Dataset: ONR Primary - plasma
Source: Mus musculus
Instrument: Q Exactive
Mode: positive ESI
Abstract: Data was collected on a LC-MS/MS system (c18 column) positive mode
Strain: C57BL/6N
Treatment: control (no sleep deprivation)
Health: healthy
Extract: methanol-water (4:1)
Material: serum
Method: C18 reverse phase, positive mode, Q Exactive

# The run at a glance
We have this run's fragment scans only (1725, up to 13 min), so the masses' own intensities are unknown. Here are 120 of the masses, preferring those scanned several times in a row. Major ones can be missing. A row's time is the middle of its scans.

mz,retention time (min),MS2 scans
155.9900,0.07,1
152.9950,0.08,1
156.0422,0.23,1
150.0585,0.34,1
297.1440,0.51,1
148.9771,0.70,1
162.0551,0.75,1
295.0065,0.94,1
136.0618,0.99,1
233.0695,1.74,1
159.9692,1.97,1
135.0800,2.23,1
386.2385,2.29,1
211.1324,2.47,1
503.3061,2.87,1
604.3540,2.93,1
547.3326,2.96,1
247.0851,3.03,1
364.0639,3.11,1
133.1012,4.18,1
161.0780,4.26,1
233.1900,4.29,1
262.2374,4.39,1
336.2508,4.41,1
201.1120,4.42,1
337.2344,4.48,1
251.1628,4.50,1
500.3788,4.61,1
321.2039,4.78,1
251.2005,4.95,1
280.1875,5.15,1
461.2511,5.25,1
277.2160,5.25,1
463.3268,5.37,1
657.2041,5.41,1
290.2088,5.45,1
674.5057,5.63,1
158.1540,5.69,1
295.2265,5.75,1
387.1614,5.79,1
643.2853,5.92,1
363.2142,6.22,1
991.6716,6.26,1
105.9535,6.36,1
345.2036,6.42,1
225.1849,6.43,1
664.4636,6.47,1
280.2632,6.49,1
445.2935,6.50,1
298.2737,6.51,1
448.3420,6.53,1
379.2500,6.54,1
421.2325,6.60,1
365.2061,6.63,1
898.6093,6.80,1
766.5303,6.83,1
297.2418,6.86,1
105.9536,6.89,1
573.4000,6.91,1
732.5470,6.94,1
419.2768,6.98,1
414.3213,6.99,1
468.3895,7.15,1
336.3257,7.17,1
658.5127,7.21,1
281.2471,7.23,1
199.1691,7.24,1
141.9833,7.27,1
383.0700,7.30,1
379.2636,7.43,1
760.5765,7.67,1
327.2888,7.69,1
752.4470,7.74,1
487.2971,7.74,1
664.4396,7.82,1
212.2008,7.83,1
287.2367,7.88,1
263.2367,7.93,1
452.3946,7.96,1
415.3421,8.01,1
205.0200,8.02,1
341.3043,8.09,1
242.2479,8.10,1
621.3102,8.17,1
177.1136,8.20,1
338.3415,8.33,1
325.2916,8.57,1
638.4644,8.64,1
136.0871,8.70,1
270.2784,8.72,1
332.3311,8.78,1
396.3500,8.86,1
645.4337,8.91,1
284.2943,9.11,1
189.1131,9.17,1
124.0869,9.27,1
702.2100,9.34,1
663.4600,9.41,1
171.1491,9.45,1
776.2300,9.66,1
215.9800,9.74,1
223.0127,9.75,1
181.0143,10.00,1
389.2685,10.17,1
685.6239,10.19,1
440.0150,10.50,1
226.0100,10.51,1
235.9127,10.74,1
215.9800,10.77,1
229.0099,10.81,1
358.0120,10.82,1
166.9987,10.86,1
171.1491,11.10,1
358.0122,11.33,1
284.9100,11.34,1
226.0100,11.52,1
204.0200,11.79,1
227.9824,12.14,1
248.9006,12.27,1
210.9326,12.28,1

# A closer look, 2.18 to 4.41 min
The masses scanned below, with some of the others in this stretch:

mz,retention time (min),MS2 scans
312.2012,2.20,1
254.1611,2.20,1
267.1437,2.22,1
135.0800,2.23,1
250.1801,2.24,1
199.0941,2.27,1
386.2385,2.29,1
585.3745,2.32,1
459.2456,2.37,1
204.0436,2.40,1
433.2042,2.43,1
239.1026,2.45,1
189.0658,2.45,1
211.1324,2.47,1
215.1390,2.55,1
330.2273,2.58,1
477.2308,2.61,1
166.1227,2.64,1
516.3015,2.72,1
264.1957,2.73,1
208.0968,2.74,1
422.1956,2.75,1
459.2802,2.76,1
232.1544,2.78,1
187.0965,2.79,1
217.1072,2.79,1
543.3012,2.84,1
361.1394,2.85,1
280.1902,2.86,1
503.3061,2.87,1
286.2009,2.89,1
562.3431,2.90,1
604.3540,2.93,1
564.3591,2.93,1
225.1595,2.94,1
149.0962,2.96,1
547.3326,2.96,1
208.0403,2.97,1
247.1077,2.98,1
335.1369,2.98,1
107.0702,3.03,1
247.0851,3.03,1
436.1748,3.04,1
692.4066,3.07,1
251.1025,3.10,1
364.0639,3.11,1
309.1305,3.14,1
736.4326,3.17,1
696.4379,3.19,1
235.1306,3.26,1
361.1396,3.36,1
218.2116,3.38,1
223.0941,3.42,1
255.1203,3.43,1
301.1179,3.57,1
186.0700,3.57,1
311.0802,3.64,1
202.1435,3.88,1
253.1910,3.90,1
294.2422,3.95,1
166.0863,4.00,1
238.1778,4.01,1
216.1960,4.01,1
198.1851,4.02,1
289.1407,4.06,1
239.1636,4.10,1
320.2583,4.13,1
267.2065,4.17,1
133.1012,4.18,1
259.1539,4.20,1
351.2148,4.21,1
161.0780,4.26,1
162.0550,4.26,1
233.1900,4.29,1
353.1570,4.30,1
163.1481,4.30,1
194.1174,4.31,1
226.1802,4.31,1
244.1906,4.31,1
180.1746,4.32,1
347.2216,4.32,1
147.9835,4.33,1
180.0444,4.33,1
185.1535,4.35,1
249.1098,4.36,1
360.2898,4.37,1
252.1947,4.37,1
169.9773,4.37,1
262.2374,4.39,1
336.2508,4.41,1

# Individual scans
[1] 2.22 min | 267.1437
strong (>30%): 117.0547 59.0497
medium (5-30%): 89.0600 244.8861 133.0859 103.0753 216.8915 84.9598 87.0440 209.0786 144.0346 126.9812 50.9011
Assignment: C11H23O7+; most likely C11H22O7 as [M+H]+. No structure assigned. Likely class: Carboxylic acids and derivatives.
Candidates for C11H22O7 [M+H]+, with the chance of each: COC(=O)COCCOCCOCCOCCO: 0.26 | not listed: 0.74
Peaks: 59.0497 = C3H7O+ | 87.0440 = C4H7O2+ | 89.0600 = C4H9O2+ | 103.0753 = C5H11O2+ | 117.0547 = C5H9O3+ | 133.0859 = C6H13O3+

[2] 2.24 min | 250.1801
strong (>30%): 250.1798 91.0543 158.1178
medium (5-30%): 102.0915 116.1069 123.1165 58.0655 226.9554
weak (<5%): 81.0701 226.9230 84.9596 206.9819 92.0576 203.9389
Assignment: C15H24NO2+; most likely C15H24NO2 as [M]+. No structure assigned. Likely class: Benzene and substituted derivatives.
Candidates for C15H24NO2 [M]+, with the chance of each: C[N+](C)(CCCCCC(=O)O)Cc1ccccc1 (in silico): 0.23 | not listed: 0.77
Peaks: 58.0655 = C3H8N+ | 81.0701 = C6H9+ | 91.0543 = C7H7+ | 102.0915 = C5H12NO+ | 116.1069 = C6H14NO+ | 123.1165 = C9H15+ | 158.1178 = C8H16NO2+ | 250.1798 = C15H24NO2+ (precursor)

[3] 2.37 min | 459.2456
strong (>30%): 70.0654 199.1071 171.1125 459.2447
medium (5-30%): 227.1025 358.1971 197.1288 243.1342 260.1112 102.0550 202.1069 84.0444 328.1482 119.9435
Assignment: C20H35N4O8+; most likely C20H34N4O8 as [M+H]+. No structure assigned.
Candidates for C20H34N4O8 [M+H]+, with the chance of each: CC(C)CC(NC(=O)C(CCC(=O)O)NC(=O)C1CCCN1C(=O)C(N)C(C)O)C(=O)O (in silico): 0.13 | CCC(C)C(NC(=O)C(CCC(=O)O)NC(=O)C1CCCN1C(=O)C(N)C(C)O)C(=O)O (in silico): 0.04 | not listed: 0.83
Peaks: 70.0654 = C4H8N+ | 84.0444 = C4H6NO+ | 102.0550 = C4H8NO2+ | 171.1125 = C8H15N2O2+ | 197.1288 = C10H17N2O2+ | 199.1071 = C9H15N2O3+ | 202.1069 = C9H16NO4+ | 227.1025 = C10H15N2O4+ | 243.1342 = C11H19N2O4+ | 260.1112 = C9H16N4O5+• | 358.1971 = C16H28N3O6+ | 459.2447 = C20H35N4O8+ (precursor)

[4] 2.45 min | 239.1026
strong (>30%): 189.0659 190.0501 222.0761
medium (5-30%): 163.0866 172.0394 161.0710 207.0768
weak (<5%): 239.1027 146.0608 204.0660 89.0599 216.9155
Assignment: Ion formula C11H15N2O4+; adduct and structure open.
Peaks: 146.0608 = C9H8NO+ | 161.0710 = C9H9N2O+ | 163.0866 = C9H11N2O+ | 172.0394 = C10H6NO2+ | 189.0659 = C10H9N2O2+ | 190.0501 = C10H8NO3+ | 204.0660 = C11H10NO3+ | 207.0768 = C10H11N2O3+ | 222.0761 = C11H12NO4+ | 239.1027 = C11H15N2O4+ (precursor)

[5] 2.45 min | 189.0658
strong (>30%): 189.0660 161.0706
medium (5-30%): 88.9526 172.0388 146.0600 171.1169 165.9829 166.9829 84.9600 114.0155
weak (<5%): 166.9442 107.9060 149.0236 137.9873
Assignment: C10H9N2O2+; most likely C10H8N2O2 as [M+H]+. No structure assigned.
Peaks: 146.0600 = C9H8NO+ | 161.0706 = C9H9N2O+ | 172.0388 = C10H6NO2+ | 189.0660 = C10H9N2O2+ (precursor)

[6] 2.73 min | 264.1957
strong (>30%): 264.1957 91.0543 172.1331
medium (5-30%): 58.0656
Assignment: C16H26NO2+; most likely C16H26NO2 as [M]+. No structure assigned. Likely class: Benzene and substituted derivatives.
Candidates for C16H26NO2 [M]+, with the chance of each: C[N+](C)(CCCCCCC(=O)O)Cc1ccccc1 (in silico): 0.18 | not listed: 0.82
Peaks: 58.0656 = C3H8N+ | 91.0543 = C7H7+ | 172.1331 = C9H18NO2+ | 264.1957 = C16H26NO2+ (precursor)

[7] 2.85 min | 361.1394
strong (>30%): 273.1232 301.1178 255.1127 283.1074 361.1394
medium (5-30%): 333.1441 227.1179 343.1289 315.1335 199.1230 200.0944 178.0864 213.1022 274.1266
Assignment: C18H21N2O6+; most likely C18H20N2O6 as [M+H]+. No structure assigned.
Candidates for C18H20N2O6 [M+H]+, with the chance of each: CC1=C(CCC(=O)O)C(=Cc2[nH]c(C=O)c(C)c2CCC(=O)O)NC1=O (in silico): 0.09 | Cc1c(-c2[nH]c(C=O)c(CCC(=O)O)c2C)[nH]c(C=O)c1CCC(=O)O (in silico): 0.03 | Cc1c(C=O)[nH]c(-c2[nH]c(C=O)c(C)c2CCC(=O)O)c1CCC(=O)O (in silico): 0.03 | not listed: 0.85
Peaks: 178.0864 = C10H12NO2+ | 199.1230 = C13H15N2+ | 213.1022 = C13H13N2O+ | 227.1179 = C14H15N2O+ | 255.1127 = C15H15N2O2+ | 273.1232 = C15H17N2O3+ | 283.1074 = C16H15N2O3+ | 301.1178 = C16H17N2O4+ | 315.1335 = C17H19N2O4+ | 333.1441 = C17H21N2O5+ | 343.1289 = C18H19N2O5+ | 361.1394 = C18H21N2O6+ (precursor)

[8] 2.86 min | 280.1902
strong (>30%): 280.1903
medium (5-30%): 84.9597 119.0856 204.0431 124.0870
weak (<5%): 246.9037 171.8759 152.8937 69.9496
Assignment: Low-mass fragments fit 119.0856 C9H11+.

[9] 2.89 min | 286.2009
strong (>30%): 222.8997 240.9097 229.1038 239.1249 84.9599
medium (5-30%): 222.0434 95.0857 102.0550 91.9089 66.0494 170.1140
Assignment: Low-mass fragments fit 102.0550 C4H8NO2+, 95.0857 C7H11+.

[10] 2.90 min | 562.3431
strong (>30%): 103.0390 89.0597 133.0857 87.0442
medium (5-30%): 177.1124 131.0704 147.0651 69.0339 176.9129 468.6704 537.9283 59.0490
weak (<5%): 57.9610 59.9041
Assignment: C24H52NO13+; most likely C24H48O13 as [M+NH4]+. No structure assigned. Likely class: Carboxylic acids and derivatives.
Candidates for C24H48O13 [M+NH4]+, with the chance of each: CCOC(=O)COCCOCCOCCOCCOCCOCCOCCOCCOCCOCCO (in silico): 0.19 | COC(=O)CCOCCOCCOCCOCCOCCOCCOCCOCCOCCOCCO: 0.03 | not listed: 0.78
Peaks: 59.0490 = C3H7O+ | 69.0339 = C4H5O+ | 87.0442 = C4H7O2+ | 89.0597 = C4H9O2+ | 103.0390 = C4H7O3+ | 131.0704 = C6H11O3+ | 133.0857 = C6H13O3+ | 147.0651 = C6H11O4+ | 177.1124 = C8H17O4+

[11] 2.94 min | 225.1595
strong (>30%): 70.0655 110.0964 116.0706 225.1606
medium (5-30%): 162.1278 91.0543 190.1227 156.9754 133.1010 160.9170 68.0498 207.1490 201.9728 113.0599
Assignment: Ion formula C12H21N2O2+; adduct and structure open. Likely class: Carboxylic acids and derivatives.
Peaks: 68.0498 = C4H6N+ | 70.0655 = C4H8N+ | 91.0543 = C7H7+ | 110.0964 = C7H12N+ | 113.0599 = C6H9O2+ | 116.0706 = C5H10NO2+ | 133.1010 = C10H13+ | 162.1278 = C11H16N+ | 190.1227 = C12H16NO+ | 207.1490 = C12H19N2O+ | 225.1606 = C12H21N2O2+ (precursor)

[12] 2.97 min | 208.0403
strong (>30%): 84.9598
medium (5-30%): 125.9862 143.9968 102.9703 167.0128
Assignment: Reads as calcium adduct ion (CaC7H10N3O2+).

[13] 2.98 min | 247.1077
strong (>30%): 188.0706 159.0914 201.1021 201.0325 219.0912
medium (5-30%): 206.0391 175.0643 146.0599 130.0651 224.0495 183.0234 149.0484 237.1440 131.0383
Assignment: C13H15N2O3+; most likely C13H14N2O3 as [M+H]+. No structure assigned. Likely class: Carboxylic acids and derivatives.
Peaks: 130.0651 = C9H8N+ | 146.0599 = C9H8NO+ | 159.0914 = C10H11N2+ | 188.0706 = C11H10NO2+ | 201.1021 = C12H13N2O+

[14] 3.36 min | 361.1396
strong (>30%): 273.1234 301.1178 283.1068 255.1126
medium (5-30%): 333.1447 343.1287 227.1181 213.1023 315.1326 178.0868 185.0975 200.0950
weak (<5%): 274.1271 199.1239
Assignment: C18H21N2O6+; most likely C18H20N2O6 as [M+H]+. No structure assigned.
Candidates for C18H20N2O6 [M+H]+, with the chance of each: CC1=C(CCC(=O)O)C(=Cc2[nH]c(C=O)c(C)c2CCC(=O)O)NC1=O (in silico): 0.09 | Cc1c(-c2[nH]c(C=O)c(CCC(=O)O)c2C)[nH]c(C=O)c1CCC(=O)O (in silico): 0.03 | Cc1c(C=O)[nH]c(-c2[nH]c(C=O)c(C)c2CCC(=O)O)c1CCC(=O)O (in silico): 0.03 | not listed: 0.85
Peaks: 178.0868 = C10H12NO2+ | 213.1023 = C13H13N2O+ | 227.1181 = C14H15N2O+ | 255.1126 = C15H15N2O2+ | 273.1234 = C15H17N2O3+ | 283.1068 = C16H15N2O3+ | 301.1178 = C16H17N2O4+ | 315.1326 = C17H19N2O4+ | 333.1447 = C17H21N2O5+ | 343.1287 = C18H19N2O5+

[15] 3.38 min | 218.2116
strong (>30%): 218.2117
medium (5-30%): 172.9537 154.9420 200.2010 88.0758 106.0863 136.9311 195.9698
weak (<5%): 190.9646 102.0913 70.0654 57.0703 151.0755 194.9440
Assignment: Ion formula C12H28NO2+; adduct and structure open.

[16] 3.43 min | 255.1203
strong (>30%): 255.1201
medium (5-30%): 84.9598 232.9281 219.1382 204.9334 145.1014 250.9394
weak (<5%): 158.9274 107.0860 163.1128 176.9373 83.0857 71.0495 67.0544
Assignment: Reads as inorganic or metal-containing ion. A better scan would help confirm this.

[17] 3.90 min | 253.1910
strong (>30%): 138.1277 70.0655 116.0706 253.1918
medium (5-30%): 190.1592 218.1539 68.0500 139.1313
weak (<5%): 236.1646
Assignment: Ion formula probably C14H25N2O2+. Likely class: Carboxylic acids and derivatives.
Peaks: 68.0500 = C4H6N+ | 70.0655 = C4H8N+ | 116.0706 = C5H10NO2+ | 138.1277 = C9H16N+ | 190.1592 = C13H20N+ | 218.1539 = C14H20NO+ | 253.1918 = C14H25N2O2+ (precursor)

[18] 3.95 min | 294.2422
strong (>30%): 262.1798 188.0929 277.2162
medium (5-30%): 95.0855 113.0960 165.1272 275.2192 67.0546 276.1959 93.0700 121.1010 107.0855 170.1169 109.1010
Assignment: Ion formula probably C18H32NO2+.
Candidates for C18H28O2 [M+NH4]+, with the chance of each: Bolandiol, CC12CCC3C4CCC(O)C=C4CCC3C1CCC2O: 0.11 | 19-Nor-5-androstenediol, CC12CCC3C4CCC(O)CC4=CCC3C1CCC2O: 0.06 | 19 norandrosterone, CC12CCC3C4CCC(O)CC4CCC3C1CCC2=O: 0.04 | not listed: 0.79
Peaks: 67.0546 = C5H7+ | 93.0700 = C7H9+ | 95.0855 = C7H11+ | 107.0855 = C8H11+ | 109.1010 = C8H13+ | 113.0960 = C7H13O+ | 121.1010 = C9H13+ | 165.1272 = C11H17O+ | 170.1169 = C9H16NO2+ | 277.2162 = C18H29O2+

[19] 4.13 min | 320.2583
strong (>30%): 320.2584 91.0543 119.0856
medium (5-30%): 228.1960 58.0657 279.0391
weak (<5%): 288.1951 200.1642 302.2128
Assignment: C20H34NO2+; most likely C20H34NO2 as [M]+. No structure assigned. Likely class: Benzene and substituted derivatives.
Candidates for C20H34NO2 [M]+, with the chance of each: C[N+](C)(CCCCCCCCCCC(=O)O)Cc1ccccc1 (in silico): 0.17 | not listed: 0.83
Peaks: 58.0657 = C3H8N+ | 91.0543 = C7H7+ | 119.0856 = C9H11+ | 200.1642 = C11H22NO2+ | 228.1960 = C13H26NO2+ | 320.2584 = C20H34NO2+ (precursor)

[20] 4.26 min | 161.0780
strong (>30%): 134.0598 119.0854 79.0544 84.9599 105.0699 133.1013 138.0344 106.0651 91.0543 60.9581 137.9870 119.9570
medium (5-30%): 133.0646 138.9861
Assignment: Not annotated.

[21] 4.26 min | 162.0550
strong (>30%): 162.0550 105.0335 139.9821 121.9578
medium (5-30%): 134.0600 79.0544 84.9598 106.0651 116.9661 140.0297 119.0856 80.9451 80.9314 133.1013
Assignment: Ion formula C9H8NO2+; adduct and structure open.

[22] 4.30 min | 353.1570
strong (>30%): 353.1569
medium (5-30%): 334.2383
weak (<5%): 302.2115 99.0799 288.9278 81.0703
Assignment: Ion formula probably C16H26NaO7+. This ion alone may not settle the call.

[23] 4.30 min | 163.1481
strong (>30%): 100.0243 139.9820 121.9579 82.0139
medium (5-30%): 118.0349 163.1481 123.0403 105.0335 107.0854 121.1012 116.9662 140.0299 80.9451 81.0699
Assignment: Ion formula C12H19+; adduct and structure open. May be an in-source fragment. Much of the strong signal is not assigned to this ion.

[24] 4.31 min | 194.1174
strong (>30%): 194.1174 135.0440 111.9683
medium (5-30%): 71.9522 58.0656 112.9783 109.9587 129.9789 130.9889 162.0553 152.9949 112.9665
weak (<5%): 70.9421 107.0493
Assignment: C11H16NO2+; most likely C11H16NO2 as [M]+. No structure assigned.

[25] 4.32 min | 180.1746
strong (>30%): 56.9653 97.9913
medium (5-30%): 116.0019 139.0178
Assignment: Ion formula C12H22N+; adduct and structure open. May be an in-source fragment. Much of the strong signal is not assigned to this ion.

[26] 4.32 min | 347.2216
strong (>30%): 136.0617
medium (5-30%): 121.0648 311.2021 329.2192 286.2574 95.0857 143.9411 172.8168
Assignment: Ion formula C21H31O4+; adduct and structure open. A better scan would help confirm this.

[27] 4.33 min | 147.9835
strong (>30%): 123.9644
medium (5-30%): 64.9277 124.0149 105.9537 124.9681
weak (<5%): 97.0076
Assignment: Reads as inorganic or metal-containing ion.

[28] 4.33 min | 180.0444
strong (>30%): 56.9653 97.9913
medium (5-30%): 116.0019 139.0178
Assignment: Reads as calcium adduct ion (CaC6H10N3O+).

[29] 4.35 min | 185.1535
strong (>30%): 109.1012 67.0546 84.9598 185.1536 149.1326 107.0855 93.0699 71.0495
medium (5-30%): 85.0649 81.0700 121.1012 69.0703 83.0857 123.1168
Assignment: C11H21O2+; most likely C11H20O2 as [M+H]+. No structure assigned.
Peaks: 67.0546 = C5H7+ | 69.0703 = C5H9+ | 71.0495 = C4H7O+ | 81.0700 = C6H9+ | 83.0857 = C6H11+ | 85.0649 = C5H9O+ | 93.0699 = C7H9+ | 107.0855 = C8H11+ | 109.1012 = C8H13+ | 121.1012 = C9H13+ | 123.1168 = C9H15+ | 149.1326 = C11H17+ | 185.1536 = C11H21O2+ (precursor)

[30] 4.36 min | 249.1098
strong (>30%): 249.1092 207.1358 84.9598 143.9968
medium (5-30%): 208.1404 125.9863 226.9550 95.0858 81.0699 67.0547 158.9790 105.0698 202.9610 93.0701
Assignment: Low-mass fragments fit 105.0698 C8H9+, 95.0858 C7H11+, 93.0701 C7H9+, 81.0699 C6H9+, 67.0547 C5H7+.

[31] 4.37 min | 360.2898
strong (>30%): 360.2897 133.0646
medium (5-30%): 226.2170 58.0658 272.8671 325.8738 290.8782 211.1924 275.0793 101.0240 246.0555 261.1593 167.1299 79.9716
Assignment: Ion formula probably C23H38NO2+.
Peaks: 58.0658 = C3H8N+ | 133.0646 = C9H9O+ | 226.2170 = C14H28NO+ | 360.2897 = C23H38NO2+ (precursor)

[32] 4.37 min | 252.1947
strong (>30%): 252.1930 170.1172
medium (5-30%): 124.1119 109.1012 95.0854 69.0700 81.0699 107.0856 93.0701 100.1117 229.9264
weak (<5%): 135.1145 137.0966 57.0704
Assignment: Low-mass fragments fit 137.0966 C9H13O+, 124.1119 C8H14N+, 109.1012 C8H13+, 107.0856 C8H11+, 100.1117 C6H14N+, 95.0854 C7H11+, 93.0701 C7H9+, 81.0699 C6H9+, 69.0700 C5H9+, 57.0704 C4H9+. Formula candidates: C15H26NO2+ 0.48.

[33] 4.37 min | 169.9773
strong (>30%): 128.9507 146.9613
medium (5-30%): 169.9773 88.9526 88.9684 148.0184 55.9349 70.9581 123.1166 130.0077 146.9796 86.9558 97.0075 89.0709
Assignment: Reads as inorganic or metal-containing ion.

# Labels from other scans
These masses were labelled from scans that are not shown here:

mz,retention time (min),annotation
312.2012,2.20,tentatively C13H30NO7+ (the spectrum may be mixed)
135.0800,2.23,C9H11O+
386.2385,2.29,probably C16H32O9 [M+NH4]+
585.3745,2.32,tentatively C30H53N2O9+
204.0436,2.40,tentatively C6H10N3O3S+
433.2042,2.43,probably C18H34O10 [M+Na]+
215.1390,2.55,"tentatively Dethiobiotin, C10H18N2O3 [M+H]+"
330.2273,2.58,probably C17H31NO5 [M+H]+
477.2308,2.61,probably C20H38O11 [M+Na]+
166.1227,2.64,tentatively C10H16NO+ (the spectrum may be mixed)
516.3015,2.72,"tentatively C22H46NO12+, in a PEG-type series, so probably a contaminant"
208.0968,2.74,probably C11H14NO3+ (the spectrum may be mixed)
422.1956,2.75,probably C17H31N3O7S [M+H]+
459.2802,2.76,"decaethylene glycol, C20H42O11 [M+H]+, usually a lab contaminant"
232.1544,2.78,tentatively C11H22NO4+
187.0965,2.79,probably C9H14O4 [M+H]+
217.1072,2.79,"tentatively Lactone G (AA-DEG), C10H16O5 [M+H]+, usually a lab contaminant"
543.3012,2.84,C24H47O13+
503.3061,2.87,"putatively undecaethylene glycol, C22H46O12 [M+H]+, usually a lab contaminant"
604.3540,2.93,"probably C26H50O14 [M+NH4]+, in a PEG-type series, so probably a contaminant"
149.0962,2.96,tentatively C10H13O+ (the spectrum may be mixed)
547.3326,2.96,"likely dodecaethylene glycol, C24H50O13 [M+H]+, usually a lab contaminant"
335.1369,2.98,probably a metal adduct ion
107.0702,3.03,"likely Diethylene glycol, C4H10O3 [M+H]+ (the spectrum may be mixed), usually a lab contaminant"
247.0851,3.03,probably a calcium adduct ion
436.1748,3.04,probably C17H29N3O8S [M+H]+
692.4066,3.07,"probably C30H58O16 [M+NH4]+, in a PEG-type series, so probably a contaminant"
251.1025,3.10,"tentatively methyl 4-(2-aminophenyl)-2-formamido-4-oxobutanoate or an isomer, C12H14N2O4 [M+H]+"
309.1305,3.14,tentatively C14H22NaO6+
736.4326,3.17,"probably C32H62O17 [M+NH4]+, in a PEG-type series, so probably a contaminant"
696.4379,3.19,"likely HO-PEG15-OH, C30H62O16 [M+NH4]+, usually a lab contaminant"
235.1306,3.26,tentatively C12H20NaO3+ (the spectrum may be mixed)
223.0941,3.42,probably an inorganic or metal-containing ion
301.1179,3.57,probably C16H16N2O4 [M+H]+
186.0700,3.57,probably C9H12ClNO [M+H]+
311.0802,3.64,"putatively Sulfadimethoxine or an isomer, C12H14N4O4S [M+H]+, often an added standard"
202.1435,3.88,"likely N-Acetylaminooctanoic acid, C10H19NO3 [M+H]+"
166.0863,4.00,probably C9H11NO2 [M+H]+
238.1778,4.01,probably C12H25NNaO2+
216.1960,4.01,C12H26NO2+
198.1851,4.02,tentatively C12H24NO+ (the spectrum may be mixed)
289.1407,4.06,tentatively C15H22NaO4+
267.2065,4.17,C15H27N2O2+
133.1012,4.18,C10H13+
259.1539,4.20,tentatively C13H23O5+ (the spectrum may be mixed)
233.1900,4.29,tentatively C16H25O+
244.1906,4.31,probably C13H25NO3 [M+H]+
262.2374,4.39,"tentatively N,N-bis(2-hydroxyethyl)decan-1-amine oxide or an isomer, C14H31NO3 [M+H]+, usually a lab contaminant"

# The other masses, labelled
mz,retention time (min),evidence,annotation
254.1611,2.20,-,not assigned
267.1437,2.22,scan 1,probably C11H22O7 [M+H]+
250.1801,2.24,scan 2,probably C15H24NO2 [M]+
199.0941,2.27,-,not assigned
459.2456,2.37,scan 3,probably C20H34N4O8 [M+H]+
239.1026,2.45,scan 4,C11H15N2O4+
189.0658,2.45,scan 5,probably C10H8N2O2 [M+H]+
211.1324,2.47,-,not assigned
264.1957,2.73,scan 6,probably C16H26NO2 [M]+
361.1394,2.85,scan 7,probably C18H20N2O6 [M+H]+
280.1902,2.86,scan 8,not assigned
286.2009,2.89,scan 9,not assigned
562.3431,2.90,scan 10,probably C24H48O13 [M+NH4]+
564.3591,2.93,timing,"probably [M+NH4]+ of the molecule that gives 547.3326 (likely dodecaethylene glycol), usually a lab contaminant"
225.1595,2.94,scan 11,C12H21N2O2+
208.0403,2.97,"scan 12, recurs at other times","probably a calcium adduct ion (perhaps background, or a peak's tail)"
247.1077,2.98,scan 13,probably C13H14N2O3 [M+H]+
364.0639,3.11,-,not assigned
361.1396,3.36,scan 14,probably C18H20N2O6 [M+H]+
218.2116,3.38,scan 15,probably C12H28NO2+
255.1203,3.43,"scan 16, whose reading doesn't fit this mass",not assigned
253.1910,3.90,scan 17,tentatively C14H25N2O2+
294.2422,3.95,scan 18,tentatively C18H32NO2+
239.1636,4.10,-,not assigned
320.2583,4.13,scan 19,probably C20H34NO2 [M]+
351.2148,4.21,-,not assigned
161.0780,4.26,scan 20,not assigned
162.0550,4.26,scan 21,probably C9H8NO2+
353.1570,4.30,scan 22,tentatively C16H26NaO7+
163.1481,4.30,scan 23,probably C12H19+ (the spectrum may be mixed)
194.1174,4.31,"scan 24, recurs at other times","probably C11H16NO2 [M]+ (perhaps background, or a peak's tail)"
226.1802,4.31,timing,probably [M+H-H2O]+ of the molecule that gives 244.1906 (C13H25NO3)
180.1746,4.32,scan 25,probably C12H22N+ (the spectrum may be mixed)
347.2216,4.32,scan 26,probably C21H31O4+
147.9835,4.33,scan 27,probably an inorganic or metal-containing ion
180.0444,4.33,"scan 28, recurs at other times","probably a calcium adduct ion (perhaps background, or a peak's tail)"
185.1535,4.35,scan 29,probably C11H20O2 [M+H]+
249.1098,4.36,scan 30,not assigned
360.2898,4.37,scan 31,tentatively C23H38NO2+
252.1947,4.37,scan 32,not assigned
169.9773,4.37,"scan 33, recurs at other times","probably an inorganic or metal-containing ion (perhaps background, or a peak's tail)"
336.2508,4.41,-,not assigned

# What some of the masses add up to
- At 2.96 min, 2 masses probably come from one molecule, likely dodecaethylene glycol (C24H50O13), usually a lab contaminant: 547.3326 [M+H]+ and 564.3591 [M+NH4]+.
- At 4.31 min, 2 masses probably come from one molecule, C13H25NO3: 244.1906 [M+H]+ and 226.1802 [M+H-H2O]+.